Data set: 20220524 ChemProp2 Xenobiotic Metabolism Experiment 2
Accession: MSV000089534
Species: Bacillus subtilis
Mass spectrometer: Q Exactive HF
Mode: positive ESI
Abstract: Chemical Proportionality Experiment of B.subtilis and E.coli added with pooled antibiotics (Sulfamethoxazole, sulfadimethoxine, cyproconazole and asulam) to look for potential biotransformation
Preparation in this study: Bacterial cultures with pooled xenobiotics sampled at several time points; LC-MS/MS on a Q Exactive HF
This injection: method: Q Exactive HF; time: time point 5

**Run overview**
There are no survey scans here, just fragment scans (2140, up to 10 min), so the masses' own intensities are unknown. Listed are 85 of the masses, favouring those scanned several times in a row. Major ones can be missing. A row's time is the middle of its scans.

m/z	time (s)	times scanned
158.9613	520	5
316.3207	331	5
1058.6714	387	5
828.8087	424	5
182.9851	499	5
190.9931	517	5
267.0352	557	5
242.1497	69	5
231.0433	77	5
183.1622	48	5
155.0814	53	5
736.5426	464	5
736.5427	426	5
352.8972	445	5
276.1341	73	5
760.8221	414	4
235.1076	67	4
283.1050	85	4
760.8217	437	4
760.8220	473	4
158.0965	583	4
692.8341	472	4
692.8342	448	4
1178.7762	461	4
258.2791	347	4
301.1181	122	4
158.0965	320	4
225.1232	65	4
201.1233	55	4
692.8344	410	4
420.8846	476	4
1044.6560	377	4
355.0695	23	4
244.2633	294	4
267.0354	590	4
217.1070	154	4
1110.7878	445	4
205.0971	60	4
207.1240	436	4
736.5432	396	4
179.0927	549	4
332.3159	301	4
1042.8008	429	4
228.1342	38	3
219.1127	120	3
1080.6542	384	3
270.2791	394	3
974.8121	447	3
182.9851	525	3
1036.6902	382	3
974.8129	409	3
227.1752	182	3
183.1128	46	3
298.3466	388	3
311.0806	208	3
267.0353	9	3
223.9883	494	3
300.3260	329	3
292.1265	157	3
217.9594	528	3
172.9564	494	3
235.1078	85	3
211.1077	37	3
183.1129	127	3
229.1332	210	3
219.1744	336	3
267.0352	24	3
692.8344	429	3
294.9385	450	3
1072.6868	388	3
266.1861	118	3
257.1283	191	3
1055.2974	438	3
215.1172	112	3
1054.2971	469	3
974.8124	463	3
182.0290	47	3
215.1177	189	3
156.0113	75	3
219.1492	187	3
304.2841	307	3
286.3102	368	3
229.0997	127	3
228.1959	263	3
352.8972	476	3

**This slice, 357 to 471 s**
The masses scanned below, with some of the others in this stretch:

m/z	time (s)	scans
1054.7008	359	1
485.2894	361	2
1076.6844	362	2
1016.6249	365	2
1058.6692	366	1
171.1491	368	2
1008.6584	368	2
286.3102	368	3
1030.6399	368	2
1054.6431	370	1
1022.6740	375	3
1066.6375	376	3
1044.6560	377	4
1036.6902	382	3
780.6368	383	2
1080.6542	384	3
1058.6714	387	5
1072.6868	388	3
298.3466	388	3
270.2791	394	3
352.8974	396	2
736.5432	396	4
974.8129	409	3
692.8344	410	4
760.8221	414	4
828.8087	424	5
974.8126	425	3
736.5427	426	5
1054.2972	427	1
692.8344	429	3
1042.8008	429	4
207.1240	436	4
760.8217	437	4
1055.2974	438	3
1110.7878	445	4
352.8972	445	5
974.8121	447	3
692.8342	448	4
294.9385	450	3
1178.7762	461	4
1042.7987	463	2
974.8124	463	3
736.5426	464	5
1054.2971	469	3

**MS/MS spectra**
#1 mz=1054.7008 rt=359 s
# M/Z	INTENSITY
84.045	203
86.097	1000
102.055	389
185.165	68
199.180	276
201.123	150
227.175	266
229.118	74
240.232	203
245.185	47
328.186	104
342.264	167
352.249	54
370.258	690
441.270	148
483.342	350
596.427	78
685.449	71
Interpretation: Tentatively CCC(C)CCCCCCCCC(O)CC(=O)NC(CCC(=O)O)C(=O)NC(CC(C)C)C(=O)NC(CC(C)C)C(=O)NC(C(=O)NC(CC(=O)O)C(=O)NC(CC(C)C)C(=O)NC(CC(C)C)C(=O)O)C(C)C or a related isomer (C53H95N7O14, [M+H]+). Confidence 0.52.
Possible structures for C53H95N7O14 [M+H]+ (probability): CCC(C)CCCCCCCCC(O)CC(=O)NC(CCC(=O)O)C(=O)NC(CC(C)C)C(=O)NC(CC(C)C)C(=O)NC(C(=O)NC(CC(=O)O)C(=O)NC(CC(C)C)C(=O)NC(CC(C)C)C(=O)O)C(C)C, p=0.19 | CC(C)CCCCCCCCCC(O)CC(=O)NC(CCC(=O)O)C(=O)NC(CC(C)C)C(=O)NC(CC(C)C)C(=O)NC(C(=O)NC(CC(=O)O)C(=O)NC(CC(C)C)C(=O)NC(CC(C)C)C(=O)O)C(C)C, p=0.12 | Gageostatin B, CCC(C)CC(C)CCCCCC(O)CC(=O)NC(CCC(=O)O)C(=O)NC(CC(C)C)C(=O)NC(CC(C)C)C(=O)NC(C(=O)NC(CC(=O)O)C(=O)NC(CC(C)C)C(=O)NC(CC(C)C)C(=O)O)C(C)C, p=0.05 | none of these, p=0.64
Fragment ions: m/z 483.342 C26H47N2O6+ | m/z 370.258 C20H36NO5+ | m/z 352.249 C20H34NO4+ | m/z 328.186 C15H26N3O5+ | m/z 245.185 C12H25N2O3+ | m/z 240.232 C15H30NO+ | m/z 229.118 C10H17N2O4+ | m/z 227.175 C12H23N2O2+ | m/z 201.123 C9H17N2O3+ | m/z 199.180 C11H23N2O+ | m/z 185.165 C10H21N2O+ | m/z 102.055 C4H8NO2+ | m/z 86.097 C5H12N+ | m/z 84.045 C4H6NO+

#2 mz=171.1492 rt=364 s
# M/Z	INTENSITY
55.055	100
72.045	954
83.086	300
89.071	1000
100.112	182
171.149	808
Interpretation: Likely formula C9H18N2O ([M+H]+, ion C9H19N2O+). Confidence 0.89.
Possible structures for C9H18N2O [M+H]+ (probability): 3-Cyclohexyl-1,1-dimethylurea, CN(C)C(=O)NC1CCCCC1, p=0.28 | none of these, p=0.72
Fragment ions: m/z 171.149 C9H19N2O+ precursor | m/z 100.112 C6H14N+ loss of C3H5NO | m/z 89.071 C3H9N2O+ loss of C6H10 | m/z 83.086 C6H11+ loss of C3H8N2O | m/z 72.045 C3H6NO+ loss of C6H13N | m/z 55.055 C4H7+ loss of C5H12N2O

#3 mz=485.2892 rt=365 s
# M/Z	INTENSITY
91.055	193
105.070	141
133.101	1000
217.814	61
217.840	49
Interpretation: [M+H]+ of C29H40O6, probably CCCc1ccc(C2OC(C(O)CO)C3OC(c4ccc(CCC)cc4)OC(CCC)C3O2)cc1. Confidence 0.86. Likely class: Benzene and substituted derivatives.
Possible structures for C29H40O6 [M+H]+ (probability): CCCc1ccc(C2OC(C(O)CO)C3OC(c4ccc(CCC)cc4)OC(CCC)C3O2)cc1, p=0.86 | none of these, p=0.14
Fragment ions: m/z 133.101 C10H13+ | m/z 105.070 C8H9+ | m/z 91.055 C7H7+ benzyl/tropylium

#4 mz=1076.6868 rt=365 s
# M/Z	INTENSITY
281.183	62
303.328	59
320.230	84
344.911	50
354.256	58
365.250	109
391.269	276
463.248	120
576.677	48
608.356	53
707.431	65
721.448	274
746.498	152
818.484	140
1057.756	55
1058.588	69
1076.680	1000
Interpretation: Appears at about the same time as scan 1, and together they fit one molecule, C53H95N7O14, as [M+H]+ there and [M+Na]+ here. That would make the ion C53H95N7NaO14+.
Fragment ions: m/z 1076.680 C53H95N7NaO14+ precursor | m/z 818.484 C35H69N7NaO13+ | m/z 365.250 C14H33N6O5+ | m/z 354.256 C24H34O2+• | m/z 320.230 C13H30N5O4+

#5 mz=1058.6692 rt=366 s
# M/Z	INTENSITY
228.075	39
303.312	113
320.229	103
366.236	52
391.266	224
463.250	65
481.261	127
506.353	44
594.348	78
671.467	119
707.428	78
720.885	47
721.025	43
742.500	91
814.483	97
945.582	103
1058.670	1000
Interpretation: Likely formula C53H93N7O13 ([M+Na]+, ion C53H93N7NaO13+). Confidence 0.96. Likely class: Peptidomimetics.
Possible structures for C53H93N7O13 [M+Na]+ (probability): Surfactin C, CC(C)CCCCCCCCCC1CC(O)=NC(CCC(=O)O)C(O)=NC(CC(C)C)C(O)=NC(CC(C)C)C(O)=NC(C(C)C)C(O)=NC(CC(=O)O)C(O)=NC(CC(C)C)C(O)=NC(CC(C)C)C(=O)O1, p=0.18 | CC(C)CCCCCCCCCCC1OC(=O)C(CC(C)C)NC(=O)C(CC(C)C)NC(=O)C(CC(=O)O)NC(=O)C(C(C)C)NC(=O)C(CC(C)C)NC(=O)C(CC(C)C)NC(=O)C(CCC(=O)O)NC1=O, p=0.10 | CCCCCCCCCCCCC1CC(=O)NC(CCC(=O)O)C(=O)NC(CC(C)C)C(=O)NC(CC(C)C)C(=O)NC(C(C)C)C(=O)NC(CC(=O)O)C(=O)NC(CC(C)C)C(=O)NC(CC(C)C)C(=O)O1, p=0.07 | CCC(C)CCCCCCCCC1CC(O)=NC(CCC(=O)O)C(O)=NC(CC(C)C)C(O)=NC(CC(C)C)C(O)=NC(C(C)C)C(O)=NC(CC(=O)O)C(O)=NC(CC(C)C)C(O)=NC(CC(C)C)C(=O)O1, p=0.06 | CCC(C)CCCCCCCCC1CC(=O)NC(CCC(=O)O)C(=O)NC(CC(C)C)C(=O)NC(CC(C)C)C(=O)NC(C(C)C)C(=O)NC(CC(=O)O)C(=O)NC(CC(C)C)C(=O)NC(C(C)CC)C(=O)O1, p=0.05 | none of these, p=0.54
Fragment ions: m/z 1058.670 C53H93N7NaO13+ precursor | m/z 945.582 C50H81N4O13+ | m/z 391.266 C16H35N6O5+ | m/z 320.229 C13H30N5O4+ | m/z 303.312 C16H39N4O+ | m/z 228.075 C10H11N3NaO2+

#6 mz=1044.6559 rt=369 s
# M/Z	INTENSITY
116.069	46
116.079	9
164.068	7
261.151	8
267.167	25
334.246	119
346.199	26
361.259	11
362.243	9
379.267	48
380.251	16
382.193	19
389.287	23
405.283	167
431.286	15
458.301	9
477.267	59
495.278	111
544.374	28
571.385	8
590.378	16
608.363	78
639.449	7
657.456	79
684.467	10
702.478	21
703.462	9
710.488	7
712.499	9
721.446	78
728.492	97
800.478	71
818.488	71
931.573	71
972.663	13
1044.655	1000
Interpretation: Tentatively [Ile4]Surfactin, CCC(C)C1NC(=O)C(CC(C)C)NC(=O)C(CC(C)C)NC(=O)C(CCC(=O)O)NC(=O)CC(CCCCCCCC(C)C)OC(=O)C(CC(C)C)NC(=O)C(CC(C)C)NC(=O)C(CC(=O)O)NC1=O or a related isomer (C52H91N7O13, [M+Na]+). Confidence 0.52.
Fragment ions: m/z 1044.655 C52H91N7NaO13+ precursor | m/z 931.573 C46H80N6NaO12+ loss of C6H11NO | m/z 389.287 C17H37N6O4+ | m/z 382.193 C13H28N5O8+ | m/z 380.251 C15H34N5O6+

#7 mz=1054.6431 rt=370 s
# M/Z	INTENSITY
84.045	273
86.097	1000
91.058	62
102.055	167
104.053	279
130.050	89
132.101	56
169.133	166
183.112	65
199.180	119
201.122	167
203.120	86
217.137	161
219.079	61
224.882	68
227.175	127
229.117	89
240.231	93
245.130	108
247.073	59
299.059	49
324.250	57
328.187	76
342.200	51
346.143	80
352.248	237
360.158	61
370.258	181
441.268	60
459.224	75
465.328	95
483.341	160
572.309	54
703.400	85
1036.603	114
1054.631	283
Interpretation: Fragments with one fitting formula: 130.050 C5H8NO3+, 102.055 C4H8NO2+, 86.097 C5H12N+, 84.045 C4H6NO+. Often a marker: 86.097 (leucine or isoleucine immonium), 84.045 (glutamate or glutamine fragment); isomers are possible.

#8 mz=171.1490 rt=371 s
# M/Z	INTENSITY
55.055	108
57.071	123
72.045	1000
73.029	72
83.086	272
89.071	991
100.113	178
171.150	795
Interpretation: Likely formula C9H18N2O ([M+H]+, ion C9H19N2O+). Confidence 0.89.
Possible structures for C9H18N2O [M+H]+ (probability): 3-Cyclohexyl-1,1-dimethylurea, CN(C)C(=O)NC1CCCCC1, p=0.28 | none of these, p=0.72
Fragment ions: m/z 171.150 C9H19N2O+ precursor | m/z 100.113 C6H14N+ loss of C3H5NO | m/z 89.071 C3H9N2O+ loss of C6H10 | m/z 83.086 C6H11+ loss of C3H8N2O | m/z 72.045 C3H6NO+ loss of C6H13N | m/z 57.071 C4H9+ loss of C5H10N2O | m/z 55.055 C4H7+ loss of C5H12N2O

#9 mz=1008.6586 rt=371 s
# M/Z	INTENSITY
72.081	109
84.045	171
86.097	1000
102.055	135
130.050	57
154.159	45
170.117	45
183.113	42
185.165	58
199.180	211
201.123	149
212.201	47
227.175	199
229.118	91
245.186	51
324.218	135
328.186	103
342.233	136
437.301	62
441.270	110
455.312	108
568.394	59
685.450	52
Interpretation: Likely formula C51H89N7O13 ([M+H]+, ion C51H90N7O13+). Confidence 0.99.
Fragment ions: m/z 328.186 C15H26N3O5+ | m/z 245.186 C12H25N2O3+ | m/z 229.118 C10H17N2O4+ | m/z 227.175 C12H23N2O2+ | m/z 212.201 C13H26NO+ | m/z 201.123 C9H17N2O3+ | m/z 199.180 C11H23N2O+ | m/z 185.165 C10H21N2O+ | m/z 183.113 C9H15N2O2+ | m/z 170.117 C9H16NO2+ | m/z 154.159 C10H20N+ | m/z 130.050 C5H8NO3+ | m/z 102.055 C4H8NO2+ | m/z 86.097 C5H12N+ | m/z 84.045 C4H6NO+ | m/z 72.081 C4H10N+

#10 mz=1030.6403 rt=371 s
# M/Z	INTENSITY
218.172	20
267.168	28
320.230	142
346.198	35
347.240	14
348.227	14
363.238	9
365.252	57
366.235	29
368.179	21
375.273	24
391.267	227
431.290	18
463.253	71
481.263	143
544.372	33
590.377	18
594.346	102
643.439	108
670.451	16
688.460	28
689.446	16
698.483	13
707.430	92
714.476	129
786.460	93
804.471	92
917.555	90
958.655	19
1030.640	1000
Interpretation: Elutes with scan 9, and the two masses fit one molecule, C51H89N7O13, as [M+H]+ there and [M+Na]+ here. So this ion is probably C51H89N7NaO13+.
Possible structures for C51H89N7O13 [M+Na]+ (probability): Surfactin A, CC(C)CCCCCCCC1CC(=O)NC(CCC(=O)O)C(=O)NC(CC(C)C)C(=O)NC(CC(C)C)C(=O)NC(C(C)C)C(=O)NC(CC(=O)O)C(=O)NC(CC(C)C)C(=O)NC(CC(C)C)C(=O)O1, p=0.17 | CCC(C)C1NC(=O)C(CC(C)C)NC(=O)C(CC(=O)O)NC(=O)C(C(C)C)NC(=O)C(CC(C)C)NC(=O)C(CC(C)C)NC(=O)C(CCC(=O)O)NC(=O)CC(CCCCCCCC(C)C)OC1=O, p=0.08 | CCC(C)CCCCCCC1CC(=O)NC(CCC(=O)O)C(=O)NC(CC(C)C)C(=O)NC(CC(C)C)C(=O)NC(C(C)C)C(=O)NC(CC(=O)O)C(=O)NC(CC(C)C)C(=O)NC(CC(C)C)C(=O)O1, p=0.08 | CCC(C)CCCCCCC1CC(=O)NC(CCC(=O)O)C(=O)NC(CC(C)C)C(=O)NC(CC(C)C)C(=O)NC(C(C)C)C(=O)NC(CC(=O)O)C(=O)NC(CC(C)C)C(=O)NC(C(C)CC)C(=O)O1, p=0.06 | Gageostatin C, CCC(C)CC(C)CCCC=CC(=O)NC(CCC(=O)O)C(=O)NC(CC(C)C)C(=O)NC(CC(C)C)C(=O)NC(C(=O)NC(CC(=O)O)C(=O)NC(CC(C)C)C(=O)NC(CC(C)C)C(=O)O)C(C)C, p=0.03 | none of these, p=0.58
Fragment ions: m/z 1030.640 C51H89N7NaO13+ precursor | m/z 958.655 C49H89N7NaO10+ loss of C2O3 | m/z 917.555 C45H78N6NaO12+ loss of C6H11NO | m/z 368.179 C15H27N3NaO6+ | m/z 366.235 C14H32N5O6+ | m/z 348.227 C17H31N3NaO3+ | m/z 347.240 C14H31N6O4+ | m/z 320.230 C16H31N3NaO2+ | m/z 267.168 C12H24N2NaO3+ | m/z 218.172 C7H20N7O+

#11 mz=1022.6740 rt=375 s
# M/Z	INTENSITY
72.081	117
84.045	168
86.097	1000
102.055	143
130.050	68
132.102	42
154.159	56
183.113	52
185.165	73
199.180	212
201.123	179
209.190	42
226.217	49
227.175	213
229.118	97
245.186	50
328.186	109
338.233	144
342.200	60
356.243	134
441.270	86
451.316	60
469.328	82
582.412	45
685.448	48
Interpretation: Elutes with scan 6, and together they fit one molecule, C52H91N7O13, as [M+Na]+ there and [M+H]+ here. The ion is then C52H92N7O13+.
Fragment ions: m/z 356.243 C19H34NO5+ | m/z 338.233 C19H32NO4+ | m/z 328.186 C13H24N6O4+• | m/z 245.186 C12H25N2O3+ | m/z 229.118 C10H17N2O4+ | m/z 227.175 C12H23N2O2+ | m/z 226.217 C14H28NO+ | m/z 209.190 C14H25O+ | m/z 201.123 C9H17N2O3+ | m/z 199.180 C11H23N2O+ | m/z 185.165 C10H21N2O+ | m/z 183.113 C9H15N2O2+ | m/z 154.159 C10H20N+ | m/z 132.102 C6H14NO2+ | m/z 130.050 C5H8NO3+ | m/z 102.055 C4H8NO2+ | m/z 86.097 C5H12N+ | m/z 84.045 C4H6NO+ | m/z 72.081 C4H10N+

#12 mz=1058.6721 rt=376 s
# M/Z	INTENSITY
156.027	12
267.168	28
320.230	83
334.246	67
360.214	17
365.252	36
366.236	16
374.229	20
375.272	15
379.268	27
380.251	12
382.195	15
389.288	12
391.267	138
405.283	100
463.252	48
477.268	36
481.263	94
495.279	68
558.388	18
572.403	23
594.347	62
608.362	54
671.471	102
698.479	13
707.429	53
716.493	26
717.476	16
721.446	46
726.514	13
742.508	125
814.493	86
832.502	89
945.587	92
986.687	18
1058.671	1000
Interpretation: Likely formula C53H93N7O13 ([M+Na]+, ion C53H93N7NaO13+). Confidence 0.96.
Fragment ions: m/z 1058.671 C53H93N7NaO13+ precursor | m/z 986.687 C51H93N7NaO10+ loss of C2O3 | m/z 945.587 C47H82N6NaO12+ loss of C6H11NO | m/z 707.429 C32H64N2NaO13+ | m/z 382.195 C16H29N3NaO6+ | m/z 366.236 C17H33N3NaO4+ | m/z 267.168 C12H24N2NaO3+

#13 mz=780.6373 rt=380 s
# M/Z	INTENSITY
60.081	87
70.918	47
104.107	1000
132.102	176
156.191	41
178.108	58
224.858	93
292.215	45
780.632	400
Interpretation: Likely formula C46H86NO8 ([M]+, ion C46H86NO8+). Confidence 0.88.
Fragment ions: m/z 780.632 C46H86NO8+ precursor | m/z 178.108 C7H16NO4+ | m/z 132.102 C6H14NO2+ | m/z 104.107 C5H14NO+ | m/z 60.081 C3H10N+

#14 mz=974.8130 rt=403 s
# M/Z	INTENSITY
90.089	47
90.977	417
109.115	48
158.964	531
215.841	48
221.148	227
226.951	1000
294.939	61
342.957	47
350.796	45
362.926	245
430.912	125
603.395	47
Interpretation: Reads as salt cluster ion. Confidence 0.88.

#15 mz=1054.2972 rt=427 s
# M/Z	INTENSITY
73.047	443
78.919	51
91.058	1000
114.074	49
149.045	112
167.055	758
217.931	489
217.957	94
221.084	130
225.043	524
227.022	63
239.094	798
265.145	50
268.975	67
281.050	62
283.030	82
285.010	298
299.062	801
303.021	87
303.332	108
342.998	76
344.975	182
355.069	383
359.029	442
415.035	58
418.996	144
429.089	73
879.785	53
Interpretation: Reads as siloxane background ion. Confidence 0.95.

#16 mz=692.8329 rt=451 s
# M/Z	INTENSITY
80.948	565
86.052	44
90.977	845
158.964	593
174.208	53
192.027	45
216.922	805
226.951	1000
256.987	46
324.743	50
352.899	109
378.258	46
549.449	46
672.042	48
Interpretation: Reads as inorganic or metal-containing ion. Confidence 0.80.

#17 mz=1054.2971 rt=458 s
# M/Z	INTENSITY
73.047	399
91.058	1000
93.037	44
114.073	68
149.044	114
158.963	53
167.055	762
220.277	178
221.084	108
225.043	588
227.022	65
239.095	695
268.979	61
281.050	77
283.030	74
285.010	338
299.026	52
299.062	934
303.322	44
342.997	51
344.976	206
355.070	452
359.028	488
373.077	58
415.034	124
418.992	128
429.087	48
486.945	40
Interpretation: Reads as siloxane background ion. Confidence 0.95.

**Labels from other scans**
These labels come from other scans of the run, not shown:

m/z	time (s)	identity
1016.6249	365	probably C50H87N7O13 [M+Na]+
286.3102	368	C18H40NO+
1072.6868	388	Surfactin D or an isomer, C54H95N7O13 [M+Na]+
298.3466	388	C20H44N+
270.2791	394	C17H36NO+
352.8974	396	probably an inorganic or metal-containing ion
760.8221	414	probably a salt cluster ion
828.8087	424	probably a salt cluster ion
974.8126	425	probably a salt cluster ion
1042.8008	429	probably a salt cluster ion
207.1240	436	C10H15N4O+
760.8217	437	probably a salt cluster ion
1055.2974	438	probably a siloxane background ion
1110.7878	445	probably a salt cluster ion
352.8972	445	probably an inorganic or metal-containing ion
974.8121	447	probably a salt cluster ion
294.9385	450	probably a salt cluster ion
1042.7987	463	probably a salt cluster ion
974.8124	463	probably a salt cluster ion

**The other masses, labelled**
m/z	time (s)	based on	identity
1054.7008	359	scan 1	tentatively CCC(C)CCCCCCCCC(O)CC(=O)NC(CCC(=O)O)C(=O)NC(CC(C)C)C(=O)NC(CC(C)C)C(=O)NC(C(=O)NC(CC(=O)O)C(=O)NC(CC(C)C)C(=O)NC(CC(C)C)C(=O)O)C(C)C or an isomer, C53H95N7O14 [M+H]+
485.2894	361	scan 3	likely CCCc1ccc(C2OC(C(O)CO)C3OC(c4ccc(CCC)cc4)OC(CCC)C3O2)cc1, C29H40O6 [M+H]+
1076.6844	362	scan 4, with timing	probably [M+Na]+ of the molecule that gives 1054.7008 (C53H95N7O14)
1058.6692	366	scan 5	probably C53H93N7O13 [M+Na]+
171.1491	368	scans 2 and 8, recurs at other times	probably C9H18N2O [M+H]+ (perhaps background, or a peak's tail)
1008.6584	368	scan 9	probably C51H89N7O13 [M+H]+
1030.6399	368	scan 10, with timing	probably [M+Na]+ of the molecule that gives 1008.6584 (C51H89N7O13)
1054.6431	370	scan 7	unknown
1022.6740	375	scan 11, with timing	probably [M+H]+ of the molecule that gives 1044.6560 (tentatively [Ile4]Surfactin or an isomer)
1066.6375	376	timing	probably [M+2Na-H]+ of the molecule that gives 1044.6560 (tentatively [Ile4]Surfactin or an isomer)
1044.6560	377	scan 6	tentatively [Ile4]Surfactin or an isomer, C52H91N7O13 [M+Na]+
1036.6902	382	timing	probably [M+H]+ of the molecule that gives 1058.6714 (C53H93N7O13)
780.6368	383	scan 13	probably C46H86NO8 [M]+
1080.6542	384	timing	probably [M+2Na-H]+ of the molecule that gives 1058.6714 (C53H93N7O13)
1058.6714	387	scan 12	probably C53H93N7O13 [M+Na]+
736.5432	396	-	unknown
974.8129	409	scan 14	probably a salt cluster ion
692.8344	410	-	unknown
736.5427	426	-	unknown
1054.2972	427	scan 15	probably a siloxane background ion
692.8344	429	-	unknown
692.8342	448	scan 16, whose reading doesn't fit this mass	unknown
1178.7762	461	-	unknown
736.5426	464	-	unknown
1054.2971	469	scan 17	probably a siloxane background ion

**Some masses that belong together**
- At 359 s, 2 masses probably come from one molecule, tentatively CCC(C)CCCCCCCCC(O)CC(=O)NC(CCC(=O)O)C(=O)NC(CC(C)C)C(=O)NC(CC(C)C)C(=O)NC(C(=O)NC(CC(=O)O)C(=O)NC(CC(C)C)C(=O)NC(CC(C)C)C(=O)O)C(C)C or an isomer (C53H95N7O14): 1054.7008 [M+H]+ and 1076.6844 [M+Na]+.
- At 368 s, 2 masses probably come from one molecule, C51H89N7O13: 1008.6584 [M+H]+ and 1030.6399 [M+Na]+.
- At 377 s, 3 masses probably come from one molecule, tentatively [Ile4]Surfactin or an isomer (C52H91N7O13): 1044.6560 [M+Na]+, 1022.6740 [M+H]+ and 1066.6375 [M+2Na-H]+.
- At 387 s, 3 masses probably come from one molecule, C53H93N7O13: 1058.6714 [M+Na]+, 1036.6902 [M+H]+ and 1080.6542 [M+2Na-H]+.